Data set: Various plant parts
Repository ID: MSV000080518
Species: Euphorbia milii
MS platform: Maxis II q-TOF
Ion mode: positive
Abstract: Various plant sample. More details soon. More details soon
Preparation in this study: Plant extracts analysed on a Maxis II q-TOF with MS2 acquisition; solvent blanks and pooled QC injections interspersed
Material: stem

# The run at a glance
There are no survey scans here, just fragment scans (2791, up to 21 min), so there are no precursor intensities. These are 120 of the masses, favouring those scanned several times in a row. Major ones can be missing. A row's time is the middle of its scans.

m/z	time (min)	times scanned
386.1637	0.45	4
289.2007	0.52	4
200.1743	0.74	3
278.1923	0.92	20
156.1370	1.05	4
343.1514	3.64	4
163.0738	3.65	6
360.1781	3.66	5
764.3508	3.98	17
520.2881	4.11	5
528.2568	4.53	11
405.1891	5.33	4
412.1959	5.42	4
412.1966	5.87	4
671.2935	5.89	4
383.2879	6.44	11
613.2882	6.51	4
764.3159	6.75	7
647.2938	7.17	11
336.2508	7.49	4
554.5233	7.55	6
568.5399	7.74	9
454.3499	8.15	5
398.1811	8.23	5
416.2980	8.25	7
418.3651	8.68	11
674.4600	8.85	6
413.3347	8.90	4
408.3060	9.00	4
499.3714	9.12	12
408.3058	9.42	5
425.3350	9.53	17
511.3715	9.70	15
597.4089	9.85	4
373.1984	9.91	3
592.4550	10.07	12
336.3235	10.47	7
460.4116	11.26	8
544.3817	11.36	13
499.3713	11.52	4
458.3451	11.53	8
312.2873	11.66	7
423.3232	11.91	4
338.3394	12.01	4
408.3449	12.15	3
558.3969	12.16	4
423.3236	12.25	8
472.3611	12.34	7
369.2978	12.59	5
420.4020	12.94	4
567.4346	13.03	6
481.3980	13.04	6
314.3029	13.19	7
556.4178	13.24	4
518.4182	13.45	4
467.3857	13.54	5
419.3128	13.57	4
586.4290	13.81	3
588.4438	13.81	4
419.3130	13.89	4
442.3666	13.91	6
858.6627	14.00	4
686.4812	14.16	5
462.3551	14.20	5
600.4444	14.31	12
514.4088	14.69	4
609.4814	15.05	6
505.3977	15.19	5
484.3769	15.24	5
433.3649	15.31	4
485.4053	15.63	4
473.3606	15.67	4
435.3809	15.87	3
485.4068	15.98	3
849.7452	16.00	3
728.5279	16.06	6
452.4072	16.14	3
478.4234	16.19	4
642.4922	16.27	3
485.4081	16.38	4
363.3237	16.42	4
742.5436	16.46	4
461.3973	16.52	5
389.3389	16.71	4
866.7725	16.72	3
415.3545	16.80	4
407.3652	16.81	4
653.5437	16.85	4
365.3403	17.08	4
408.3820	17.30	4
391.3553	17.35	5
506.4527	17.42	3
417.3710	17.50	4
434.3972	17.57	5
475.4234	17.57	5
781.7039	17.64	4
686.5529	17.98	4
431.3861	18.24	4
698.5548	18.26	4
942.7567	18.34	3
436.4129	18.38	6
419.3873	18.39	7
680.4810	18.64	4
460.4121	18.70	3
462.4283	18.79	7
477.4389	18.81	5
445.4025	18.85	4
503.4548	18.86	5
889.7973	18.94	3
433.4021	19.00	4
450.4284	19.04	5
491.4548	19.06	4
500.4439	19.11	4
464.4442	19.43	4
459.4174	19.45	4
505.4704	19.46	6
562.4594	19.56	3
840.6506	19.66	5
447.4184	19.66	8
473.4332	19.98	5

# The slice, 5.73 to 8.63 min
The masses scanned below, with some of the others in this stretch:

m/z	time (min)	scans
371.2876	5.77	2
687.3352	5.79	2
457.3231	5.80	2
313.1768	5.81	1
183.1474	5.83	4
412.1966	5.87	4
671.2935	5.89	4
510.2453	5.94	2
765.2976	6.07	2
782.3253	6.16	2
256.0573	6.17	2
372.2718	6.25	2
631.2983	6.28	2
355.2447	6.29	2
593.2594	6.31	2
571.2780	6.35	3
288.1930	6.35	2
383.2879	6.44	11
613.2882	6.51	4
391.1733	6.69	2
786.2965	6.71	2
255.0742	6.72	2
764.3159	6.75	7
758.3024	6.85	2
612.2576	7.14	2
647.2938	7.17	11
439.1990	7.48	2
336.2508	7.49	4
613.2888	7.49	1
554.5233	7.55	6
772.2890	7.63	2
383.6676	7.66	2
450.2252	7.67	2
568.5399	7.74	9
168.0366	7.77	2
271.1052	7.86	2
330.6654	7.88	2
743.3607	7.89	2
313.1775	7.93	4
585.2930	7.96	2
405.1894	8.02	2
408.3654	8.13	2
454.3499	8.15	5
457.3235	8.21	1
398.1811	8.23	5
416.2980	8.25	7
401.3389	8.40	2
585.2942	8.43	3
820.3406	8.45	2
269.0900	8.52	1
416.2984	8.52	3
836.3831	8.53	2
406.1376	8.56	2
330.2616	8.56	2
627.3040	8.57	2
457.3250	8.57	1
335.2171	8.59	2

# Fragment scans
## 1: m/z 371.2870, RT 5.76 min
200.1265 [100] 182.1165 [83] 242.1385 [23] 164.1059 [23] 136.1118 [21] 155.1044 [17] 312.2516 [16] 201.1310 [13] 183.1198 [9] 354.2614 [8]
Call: Ion formula C20H39N2O4+; adduct and structure open. Estimated probability 1.00. Class: Fatty Acyls.
Assigned peaks:
- 136.1118 C9H14N+
- 155.1044 C9H15O2+
- 164.1059 C10H14NO+
- 182.1165 C10H16NO2+
- 200.1265 C10H18NO3+
- 242.1385 C12H20NO4+
- 312.2516 C18H34NO3+ loss of C2H5NO
- 354.2614 C20H36NO4+ loss of NH3

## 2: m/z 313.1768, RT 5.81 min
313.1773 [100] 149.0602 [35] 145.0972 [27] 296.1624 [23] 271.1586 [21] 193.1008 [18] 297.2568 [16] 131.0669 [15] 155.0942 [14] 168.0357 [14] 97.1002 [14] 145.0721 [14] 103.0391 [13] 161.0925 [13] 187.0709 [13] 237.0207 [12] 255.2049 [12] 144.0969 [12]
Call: Tentative composition C20H25O3+. A better scan would help confirm this. Much of the strong signal is not assigned to this ion.

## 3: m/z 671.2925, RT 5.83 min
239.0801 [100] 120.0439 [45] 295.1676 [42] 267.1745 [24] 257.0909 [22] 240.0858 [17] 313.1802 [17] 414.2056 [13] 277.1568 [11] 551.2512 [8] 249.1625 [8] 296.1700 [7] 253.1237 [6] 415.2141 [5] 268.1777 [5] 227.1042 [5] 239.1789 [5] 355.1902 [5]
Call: Ion C38H43N2O9+, likely [M+H]+ of C38H42N2O9; structure open. Estimated probability 0.88. Class: Prenol lipids.
Assigned peaks:
- 120.0439 C7H6NO+
- 239.0801 C14H11N2O2+
- 239.1789 C18H23+
- 249.1625 C19H21+
- 253.1237 C17H17O2+
- 257.0909 C14H13N2O3+
- 267.1745 C19H23O+
- 313.1802 C20H25O3+
- 355.1902 C22H27O4+
- 414.2056 C27H28NO3+
- 551.2512 C34H35N2O5+
Structure candidates for C38H42N2O9 [M+H]+, most likely first:
- CC(=O)OCC1=CC2C(=O)C3(C=C(C)C(OC(C)=O)C3(O)C1OC(=O)c1ccccc1NC(=O)c1ccccc1N)C(C)CC1C2C1(C)C 0.07
- CC(=O)OCC1=CC2C(=O)C3(C=C(C)C(OC(=O)c4ccccc4NC(=O)c4ccccc4N)C3(O)C1OC(C)=O)C(C)CC1C2C1(C)C 0.04
- not listed 0.89

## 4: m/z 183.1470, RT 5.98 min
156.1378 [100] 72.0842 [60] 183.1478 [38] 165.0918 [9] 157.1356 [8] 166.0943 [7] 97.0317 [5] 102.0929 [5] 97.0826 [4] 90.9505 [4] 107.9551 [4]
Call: Ion C10H19N2O+, likely [M+H]+ of C10H18N2O; structure open. A better scan would help confirm this. Estimated probability 0.92.
Assigned peaks:
- 102.0929 C5H12NO+ loss of C5H7N
- 156.1378 C9H18NO+ loss of HCN
- 183.1478 C10H19N2O+ (precursor)
Structure candidates, most likely first:
- N-(1-cyano-2-methylpropyl)-3-methylbutanamide, CC(C)CC(=O)NC(C#N)C(C)C as [M+H]+ 0.07
- Valrocemide, CCCC(CCC)C(=O)NCC(N)=O as [M+H-H2O]+ 0.04
- N-(1-cyano-2-methylpropyl)-2,2-dimethylpropanamide, CC(C)C(C#N)NC(=O)C(C)(C)C as [M+H]+ 0.03
- not listed 0.86

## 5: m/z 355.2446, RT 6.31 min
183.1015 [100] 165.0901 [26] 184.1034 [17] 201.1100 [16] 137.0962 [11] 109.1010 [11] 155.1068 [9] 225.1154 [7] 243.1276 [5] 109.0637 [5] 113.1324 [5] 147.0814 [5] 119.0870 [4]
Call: Formula candidates: C20H35O5+ 0.16.

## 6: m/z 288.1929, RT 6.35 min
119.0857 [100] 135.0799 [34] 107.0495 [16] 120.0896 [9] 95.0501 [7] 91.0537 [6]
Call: Tentative composition C18H26NO2+. Estimated probability 0.51.
Assigned peaks:
- 91.0537 C7H7+
- 95.0501 C6H7O+
- 107.0495 C7H7O+
- 119.0857 C9H11+
- 135.0799 C9H11O+
Structure candidates for C18H22O2 [M+NH4]+, most likely first:
- Dicumyl peroxide, CC(C)(OOC(C)(C)c1ccccc1)c1ccccc1 0.14
- not listed 0.86

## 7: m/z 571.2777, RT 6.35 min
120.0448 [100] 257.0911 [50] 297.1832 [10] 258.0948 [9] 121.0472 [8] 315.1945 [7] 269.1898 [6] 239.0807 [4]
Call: Formula candidates: C29H39N4O8+ 0.12.

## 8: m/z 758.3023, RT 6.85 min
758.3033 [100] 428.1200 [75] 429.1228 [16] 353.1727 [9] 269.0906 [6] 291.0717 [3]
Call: Formula candidates: C38H48NO15+ 0.13.

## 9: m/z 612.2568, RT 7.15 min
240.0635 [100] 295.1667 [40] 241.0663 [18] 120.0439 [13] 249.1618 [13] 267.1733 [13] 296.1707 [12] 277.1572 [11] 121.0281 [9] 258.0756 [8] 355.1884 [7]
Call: Formula candidates: C25H42NO16+ 0.11.

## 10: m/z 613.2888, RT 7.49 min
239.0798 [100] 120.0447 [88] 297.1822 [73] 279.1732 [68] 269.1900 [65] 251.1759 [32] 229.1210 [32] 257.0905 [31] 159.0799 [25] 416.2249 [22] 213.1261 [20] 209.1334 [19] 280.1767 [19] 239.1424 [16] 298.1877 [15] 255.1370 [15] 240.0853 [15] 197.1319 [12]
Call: Unassigned.

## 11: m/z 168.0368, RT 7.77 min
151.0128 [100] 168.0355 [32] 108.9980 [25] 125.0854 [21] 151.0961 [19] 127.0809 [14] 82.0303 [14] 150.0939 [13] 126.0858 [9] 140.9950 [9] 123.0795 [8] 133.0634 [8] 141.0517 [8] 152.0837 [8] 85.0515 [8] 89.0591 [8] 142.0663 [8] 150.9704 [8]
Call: Low-mass fragments fit 89.0591 C4H9O2+.

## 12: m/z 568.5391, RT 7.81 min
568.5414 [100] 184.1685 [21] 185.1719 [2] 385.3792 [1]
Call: Formula candidates: C39H70NO+ 0.11.

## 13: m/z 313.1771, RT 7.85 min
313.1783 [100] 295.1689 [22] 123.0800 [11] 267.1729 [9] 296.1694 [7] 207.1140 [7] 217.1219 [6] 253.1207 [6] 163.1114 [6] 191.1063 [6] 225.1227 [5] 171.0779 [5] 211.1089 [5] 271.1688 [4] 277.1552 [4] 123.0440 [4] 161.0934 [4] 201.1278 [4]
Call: Tentative composition C20H25O3+. Estimated probability 0.76.
Assigned peaks:
- 123.0440 C7H7O2+
- 123.0800 C8H11O+
- 163.1114 C11H15O+
- 191.1063 C12H15O2+
- 201.1278 C14H17O+
- 207.1140 C16H15+
- 211.1089 C15H15O+
- 217.1219 C14H17O2+ loss of C6H8O
- 253.1207 C17H17O2+ loss of C3H8O
- 267.1729 C19H23O+ loss of CH2O2
- 271.1688 C18H23O2+ loss of C2H2O
- 277.1552 C20H21O+ loss of 2 H2O
- 295.1689 C20H23O2+ loss of H2O
- 313.1783 C20H25O3+ (precursor)

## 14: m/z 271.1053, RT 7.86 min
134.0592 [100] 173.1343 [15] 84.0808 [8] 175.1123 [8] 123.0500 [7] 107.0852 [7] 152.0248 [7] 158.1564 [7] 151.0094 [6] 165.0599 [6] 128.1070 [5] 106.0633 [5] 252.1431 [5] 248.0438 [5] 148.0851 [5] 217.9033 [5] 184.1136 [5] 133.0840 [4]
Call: Low-mass fragments fit 84.0808 C5H10N+. Formula candidates: C15H15N2O3+ 0.09.

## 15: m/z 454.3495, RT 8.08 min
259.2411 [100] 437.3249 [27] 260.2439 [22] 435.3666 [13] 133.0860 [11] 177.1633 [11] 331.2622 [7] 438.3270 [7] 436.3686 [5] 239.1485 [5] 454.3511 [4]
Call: Ion C26H48NO5+, likely [M+NH4]+ of C26H44O5; structure open. Estimated probability 0.82. Class: Prenol lipids.
Assigned peaks:
- 177.1633 C13H21+
- 259.2411 C19H31+
- 437.3249 C26H45O5+ loss of NH3
- 454.3511 C26H48NO5+ (precursor)
Structure candidates for C26H44O5 [M+NH4]+, most likely first:
- CC(C)C1=CC2CCC3C(C)(C(=O)OCCOCCOCCO)CCCC3(C)C2CC1 (in silico) 0.10
- not listed 0.90

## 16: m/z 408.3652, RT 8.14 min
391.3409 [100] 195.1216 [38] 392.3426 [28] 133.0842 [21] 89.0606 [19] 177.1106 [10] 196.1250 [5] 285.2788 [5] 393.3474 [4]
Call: [M+NH4]+ of C22H46O5; a weak lead is 2-[2-[2-(2-tetradecoxyethoxy)ethoxy]ethoxy]ethanol, CCCCCCCCCCCCCCOCCOCCOCCOCCO or something close to it. Estimated probability 0.62. Class: Organooxygen compounds.
Assigned peaks:
- 195.1216 C8H19O5+
- 391.3409 C22H47O5+ loss of NH3

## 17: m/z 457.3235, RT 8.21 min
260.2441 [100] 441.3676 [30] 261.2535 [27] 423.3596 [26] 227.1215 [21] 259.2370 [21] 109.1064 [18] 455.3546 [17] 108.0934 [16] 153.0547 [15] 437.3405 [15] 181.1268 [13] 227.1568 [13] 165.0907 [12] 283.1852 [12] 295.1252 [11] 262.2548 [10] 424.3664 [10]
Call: Tentative composition C24H45N2O6+. Another ion of the same compound would help confirm this. Estimated probability 0.57.
Assigned peaks:
- 153.0547 C8H9O3+
- 165.0907 C10H13O2+
- 227.1215 C7H19N2O6+
- 259.2370 C14H31N2O2+
- 261.2535 C14H33N2O2+
- 283.1852 C11H27N2O6+

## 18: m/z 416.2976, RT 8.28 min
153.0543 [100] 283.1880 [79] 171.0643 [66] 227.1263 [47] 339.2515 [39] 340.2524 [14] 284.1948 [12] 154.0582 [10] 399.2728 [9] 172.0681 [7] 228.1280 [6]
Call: Ion C22H42NO6+, likely [M+NH4]+ of C22H38O6; structure open. Estimated probability 0.81.
Assigned peaks:
- 153.0543 C8H9O3+
- 171.0643 C8H11O4+
- 227.1263 C12H19O4+
- 283.1880 C16H27O4+
- 339.2515 C20H35O4+ loss of C2H7NO2
- 399.2728 C22H39O6+ loss of NH3

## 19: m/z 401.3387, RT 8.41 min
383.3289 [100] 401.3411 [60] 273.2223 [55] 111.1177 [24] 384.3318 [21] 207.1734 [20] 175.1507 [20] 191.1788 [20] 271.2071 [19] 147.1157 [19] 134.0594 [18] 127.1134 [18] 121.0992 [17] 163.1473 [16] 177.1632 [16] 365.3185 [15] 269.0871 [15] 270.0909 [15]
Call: Ion C27H45O2+, likely [M+H]+ of C27H44O2; structure open. Estimated probability 0.81. Class: Steroids and steroid derivatives.
Assigned peaks:
- 111.1177 C8H15+
- 121.0992 C9H13+
- 127.1134 C8H15O+
- 147.1157 C11H15+
- 163.1473 C12H19+
- 177.1632 C13H21+
- 191.1788 C14H23+
- 207.1734 C14H23O+
- 271.2071 C19H27O+
- 273.2223 C19H29O+
- 365.3185 C27H41+ loss of 2 H2O
- 383.3289 C27H43O+ loss of H2O
- 401.3411 C27H45O2+ (precursor)
Structure candidates for C27H44O2 [M+H]+, most likely first:
- CC(CCC1OC1(C)C)C1CCC2C3CCC4CC(=O)CCC4(C)C3CCC12C 0.09
- CC(C)C(=O)CCC(C)C1CCC2C3CCC4=C(O)CCCC4(C)C3CCC12C 0.05
- CC(C)C(=O)CCC(C)C1CCC2C3CCC4CC(O)=CCC4(C)C3CCC12C (in silico) 0.04
- not listed 0.82

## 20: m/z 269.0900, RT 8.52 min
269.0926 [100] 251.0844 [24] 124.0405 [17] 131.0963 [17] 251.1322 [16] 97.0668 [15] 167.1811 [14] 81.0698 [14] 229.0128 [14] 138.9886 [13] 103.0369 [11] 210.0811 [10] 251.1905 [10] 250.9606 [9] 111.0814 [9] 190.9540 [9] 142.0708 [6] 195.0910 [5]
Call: Mass differences fit C2H2O3 to 195.0910. Low-mass fragments fit 103.0369 C4H7O3+.

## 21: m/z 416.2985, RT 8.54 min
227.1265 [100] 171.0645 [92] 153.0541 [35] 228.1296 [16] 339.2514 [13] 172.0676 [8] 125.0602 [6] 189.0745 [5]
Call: Ion formula C22H42NO6+; adduct and structure open. Estimated probability 0.94. Class: Carboxylic acids and derivatives.
Assigned peaks:
- 125.0602 C7H9O2+
- 153.0541 C8H9O3+
- 171.0645 C8H11O4+
- 189.0745 C8H13O5+
- 227.1265 C12H19O4+
- 339.2514 C20H35O4+ loss of C2H7NO2

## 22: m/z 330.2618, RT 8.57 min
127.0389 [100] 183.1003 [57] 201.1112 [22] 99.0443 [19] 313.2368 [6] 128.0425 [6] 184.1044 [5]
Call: Ion C18H36NO4+, likely [M+NH4]+ of C18H32O4; structure open. Estimated probability 0.94.
Assigned peaks:
- 99.0443 C5H7O2+
- 127.0389 C6H7O3+
- 201.1112 C10H17O4+
- 313.2368 C18H33O4+ loss of NH3

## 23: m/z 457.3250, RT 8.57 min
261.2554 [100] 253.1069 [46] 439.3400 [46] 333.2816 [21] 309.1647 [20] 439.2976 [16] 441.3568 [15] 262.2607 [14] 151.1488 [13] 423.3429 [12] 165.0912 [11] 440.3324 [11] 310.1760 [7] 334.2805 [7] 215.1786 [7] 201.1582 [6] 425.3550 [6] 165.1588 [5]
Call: Tentative composition C24H45N2O6+. Another ion of the same compound would help confirm this. Much of the strong signal is not assigned to this ion.

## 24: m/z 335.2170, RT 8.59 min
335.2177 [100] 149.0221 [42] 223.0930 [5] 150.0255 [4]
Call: Elutes with scan 22, and together they fit one molecule, C18H32O4, as [M+NH4]+ there and [M+Na]+ here. So this ion is probably C18H32NaO4+.

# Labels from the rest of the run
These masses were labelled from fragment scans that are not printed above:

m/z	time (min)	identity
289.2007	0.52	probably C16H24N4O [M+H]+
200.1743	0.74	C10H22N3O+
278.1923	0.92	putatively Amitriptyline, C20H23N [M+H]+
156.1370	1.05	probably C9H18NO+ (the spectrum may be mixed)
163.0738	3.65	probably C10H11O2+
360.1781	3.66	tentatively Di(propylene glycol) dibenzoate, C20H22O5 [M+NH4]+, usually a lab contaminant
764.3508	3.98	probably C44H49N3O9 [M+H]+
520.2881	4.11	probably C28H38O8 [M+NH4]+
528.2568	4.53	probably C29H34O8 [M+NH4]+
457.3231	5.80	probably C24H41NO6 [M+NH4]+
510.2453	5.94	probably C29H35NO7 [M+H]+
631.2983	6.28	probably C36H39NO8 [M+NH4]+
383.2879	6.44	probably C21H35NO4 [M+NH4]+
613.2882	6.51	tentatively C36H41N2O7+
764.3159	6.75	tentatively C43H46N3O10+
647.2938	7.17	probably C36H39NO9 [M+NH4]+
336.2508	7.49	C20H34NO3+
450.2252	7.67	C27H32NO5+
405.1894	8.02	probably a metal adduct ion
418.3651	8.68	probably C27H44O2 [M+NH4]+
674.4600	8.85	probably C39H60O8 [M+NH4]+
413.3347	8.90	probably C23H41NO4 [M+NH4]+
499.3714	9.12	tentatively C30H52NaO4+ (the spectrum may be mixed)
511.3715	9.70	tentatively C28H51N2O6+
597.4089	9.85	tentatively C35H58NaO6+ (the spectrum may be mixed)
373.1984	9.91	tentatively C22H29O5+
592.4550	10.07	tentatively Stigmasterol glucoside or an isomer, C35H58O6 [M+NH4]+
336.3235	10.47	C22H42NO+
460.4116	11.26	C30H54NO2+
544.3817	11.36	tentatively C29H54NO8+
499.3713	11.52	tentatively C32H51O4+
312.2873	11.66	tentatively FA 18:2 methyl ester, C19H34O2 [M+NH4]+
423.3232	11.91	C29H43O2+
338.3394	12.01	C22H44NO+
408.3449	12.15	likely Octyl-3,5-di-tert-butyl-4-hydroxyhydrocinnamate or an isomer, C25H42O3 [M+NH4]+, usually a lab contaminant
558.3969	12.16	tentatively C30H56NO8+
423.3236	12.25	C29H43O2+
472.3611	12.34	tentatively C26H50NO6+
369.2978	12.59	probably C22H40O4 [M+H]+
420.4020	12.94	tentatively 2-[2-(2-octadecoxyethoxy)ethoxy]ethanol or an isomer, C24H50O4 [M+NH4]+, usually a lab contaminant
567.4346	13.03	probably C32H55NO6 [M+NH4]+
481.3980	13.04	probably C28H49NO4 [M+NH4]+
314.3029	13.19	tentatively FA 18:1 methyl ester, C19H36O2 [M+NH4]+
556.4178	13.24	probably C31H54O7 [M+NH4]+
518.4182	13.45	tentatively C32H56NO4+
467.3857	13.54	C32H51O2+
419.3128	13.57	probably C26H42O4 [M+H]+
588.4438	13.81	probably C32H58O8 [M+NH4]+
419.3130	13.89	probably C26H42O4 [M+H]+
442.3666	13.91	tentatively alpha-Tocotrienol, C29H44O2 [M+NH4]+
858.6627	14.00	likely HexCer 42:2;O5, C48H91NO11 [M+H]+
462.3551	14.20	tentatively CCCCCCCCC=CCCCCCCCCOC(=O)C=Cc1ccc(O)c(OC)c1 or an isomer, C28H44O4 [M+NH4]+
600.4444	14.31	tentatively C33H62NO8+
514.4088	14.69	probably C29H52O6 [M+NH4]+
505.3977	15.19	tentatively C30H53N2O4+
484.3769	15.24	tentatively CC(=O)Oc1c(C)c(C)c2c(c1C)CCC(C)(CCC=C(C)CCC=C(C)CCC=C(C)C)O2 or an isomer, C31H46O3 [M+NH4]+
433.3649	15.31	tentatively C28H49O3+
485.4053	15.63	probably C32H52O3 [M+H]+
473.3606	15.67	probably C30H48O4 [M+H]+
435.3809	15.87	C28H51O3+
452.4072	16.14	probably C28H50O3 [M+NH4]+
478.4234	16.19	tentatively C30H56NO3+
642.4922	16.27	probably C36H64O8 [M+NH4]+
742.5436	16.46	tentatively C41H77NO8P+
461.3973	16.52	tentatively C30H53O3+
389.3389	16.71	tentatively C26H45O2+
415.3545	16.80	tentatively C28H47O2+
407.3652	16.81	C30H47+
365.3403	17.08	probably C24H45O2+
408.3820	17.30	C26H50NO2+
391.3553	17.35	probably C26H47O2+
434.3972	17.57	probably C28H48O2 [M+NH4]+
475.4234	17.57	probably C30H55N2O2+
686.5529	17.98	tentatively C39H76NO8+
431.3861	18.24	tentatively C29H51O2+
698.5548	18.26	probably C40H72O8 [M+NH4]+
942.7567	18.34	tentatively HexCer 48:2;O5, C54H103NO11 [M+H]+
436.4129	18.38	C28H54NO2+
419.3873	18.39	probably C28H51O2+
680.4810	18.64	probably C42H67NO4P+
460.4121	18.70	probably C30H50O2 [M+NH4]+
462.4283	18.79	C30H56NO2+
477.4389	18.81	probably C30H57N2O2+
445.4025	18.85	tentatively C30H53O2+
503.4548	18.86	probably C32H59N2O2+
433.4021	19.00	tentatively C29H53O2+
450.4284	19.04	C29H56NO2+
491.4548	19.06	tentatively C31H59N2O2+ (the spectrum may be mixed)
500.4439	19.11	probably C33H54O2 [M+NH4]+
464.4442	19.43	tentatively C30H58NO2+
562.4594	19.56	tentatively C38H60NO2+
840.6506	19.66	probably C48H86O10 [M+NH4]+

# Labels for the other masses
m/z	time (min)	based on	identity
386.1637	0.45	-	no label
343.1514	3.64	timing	probably [M+H]+ of the molecule that gives 360.1781 (tentatively Di(propylene glycol) dibenzoate), usually a lab contaminant
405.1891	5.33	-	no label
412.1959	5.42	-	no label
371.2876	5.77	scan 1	C20H39N2O4+
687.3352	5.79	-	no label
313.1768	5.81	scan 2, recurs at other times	tentatively C20H25O3+ (the spectrum may be mixed) (perhaps background, or a peak's tail)
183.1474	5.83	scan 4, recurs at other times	probably C10H18N2O [M+H]+ (perhaps background, or a peak's tail)
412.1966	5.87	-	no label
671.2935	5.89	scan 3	probably C38H42N2O9 [M+H]+
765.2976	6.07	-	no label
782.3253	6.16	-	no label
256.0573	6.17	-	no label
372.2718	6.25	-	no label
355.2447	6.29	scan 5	no label
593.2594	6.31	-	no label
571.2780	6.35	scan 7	no label
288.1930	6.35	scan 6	tentatively C18H26NO2+
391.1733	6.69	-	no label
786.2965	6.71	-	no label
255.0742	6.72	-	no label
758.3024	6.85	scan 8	no label
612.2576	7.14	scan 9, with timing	probably [M+H-H2O]+ of the molecule that gives 647.2938 (C36H39NO9)
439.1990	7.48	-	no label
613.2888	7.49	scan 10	no label
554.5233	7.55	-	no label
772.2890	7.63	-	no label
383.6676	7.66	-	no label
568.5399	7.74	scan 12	no label
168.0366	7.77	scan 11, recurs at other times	no label (perhaps background, or a peak's tail)
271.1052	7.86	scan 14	no label
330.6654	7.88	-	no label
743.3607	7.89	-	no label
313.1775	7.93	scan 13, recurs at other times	tentatively C20H25O3+ (perhaps background, or a peak's tail)
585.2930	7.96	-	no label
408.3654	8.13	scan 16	tentatively 2-[2-[2-(2-tetradecoxyethoxy)ethoxy]ethoxy]ethanol or an isomer, C22H46O5 [M+NH4]+, usually a lab contaminant
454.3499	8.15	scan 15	probably C26H44O5 [M+NH4]+
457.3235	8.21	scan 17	tentatively C24H45N2O6+
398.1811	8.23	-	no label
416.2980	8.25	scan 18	probably C22H38O6 [M+NH4]+
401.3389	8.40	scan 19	probably C27H44O2 [M+H]+
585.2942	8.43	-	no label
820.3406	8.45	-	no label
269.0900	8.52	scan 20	no label
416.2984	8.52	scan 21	C22H42NO6+
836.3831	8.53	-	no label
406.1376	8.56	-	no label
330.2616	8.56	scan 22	probably C18H32O4 [M+NH4]+
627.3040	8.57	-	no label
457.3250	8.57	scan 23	tentatively C24H45N2O6+ (the spectrum may be mixed)
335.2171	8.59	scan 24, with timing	probably [M+Na]+ of the molecule that gives 330.2616 (C18H32O4)
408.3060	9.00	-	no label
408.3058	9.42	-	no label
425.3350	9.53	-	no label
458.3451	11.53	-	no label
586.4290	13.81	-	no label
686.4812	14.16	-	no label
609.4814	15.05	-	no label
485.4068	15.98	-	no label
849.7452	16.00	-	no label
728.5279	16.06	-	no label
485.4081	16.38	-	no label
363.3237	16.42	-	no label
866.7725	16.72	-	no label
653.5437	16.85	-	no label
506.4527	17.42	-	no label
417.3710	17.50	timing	probably [M+H]+ of the molecule that gives 434.3972 (C28H48O2)
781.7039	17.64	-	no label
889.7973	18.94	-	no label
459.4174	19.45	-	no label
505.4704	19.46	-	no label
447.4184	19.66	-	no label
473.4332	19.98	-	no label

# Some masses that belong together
- At 3.66 min, 2 masses probably come from one molecule, tentatively Di(propylene glycol) dibenzoate (C20H22O5), usually a lab contaminant: 360.1781 [M+NH4]+ and 343.1514 [M+H]+.
- At 7.17 min, 2 masses probably come from one molecule, C36H39NO9: 647.2938 [M+NH4]+ and 612.2576 [M+H-H2O]+.
- At 8.56 min, 2 masses probably come from one molecule, C18H32O4: 330.2616 [M+NH4]+ and 335.2171 [M+Na]+.
- At 17.57 min, 2 masses probably come from one molecule, C28H48O2: 434.3972 [M+NH4]+ and 417.3710 [M+H]+.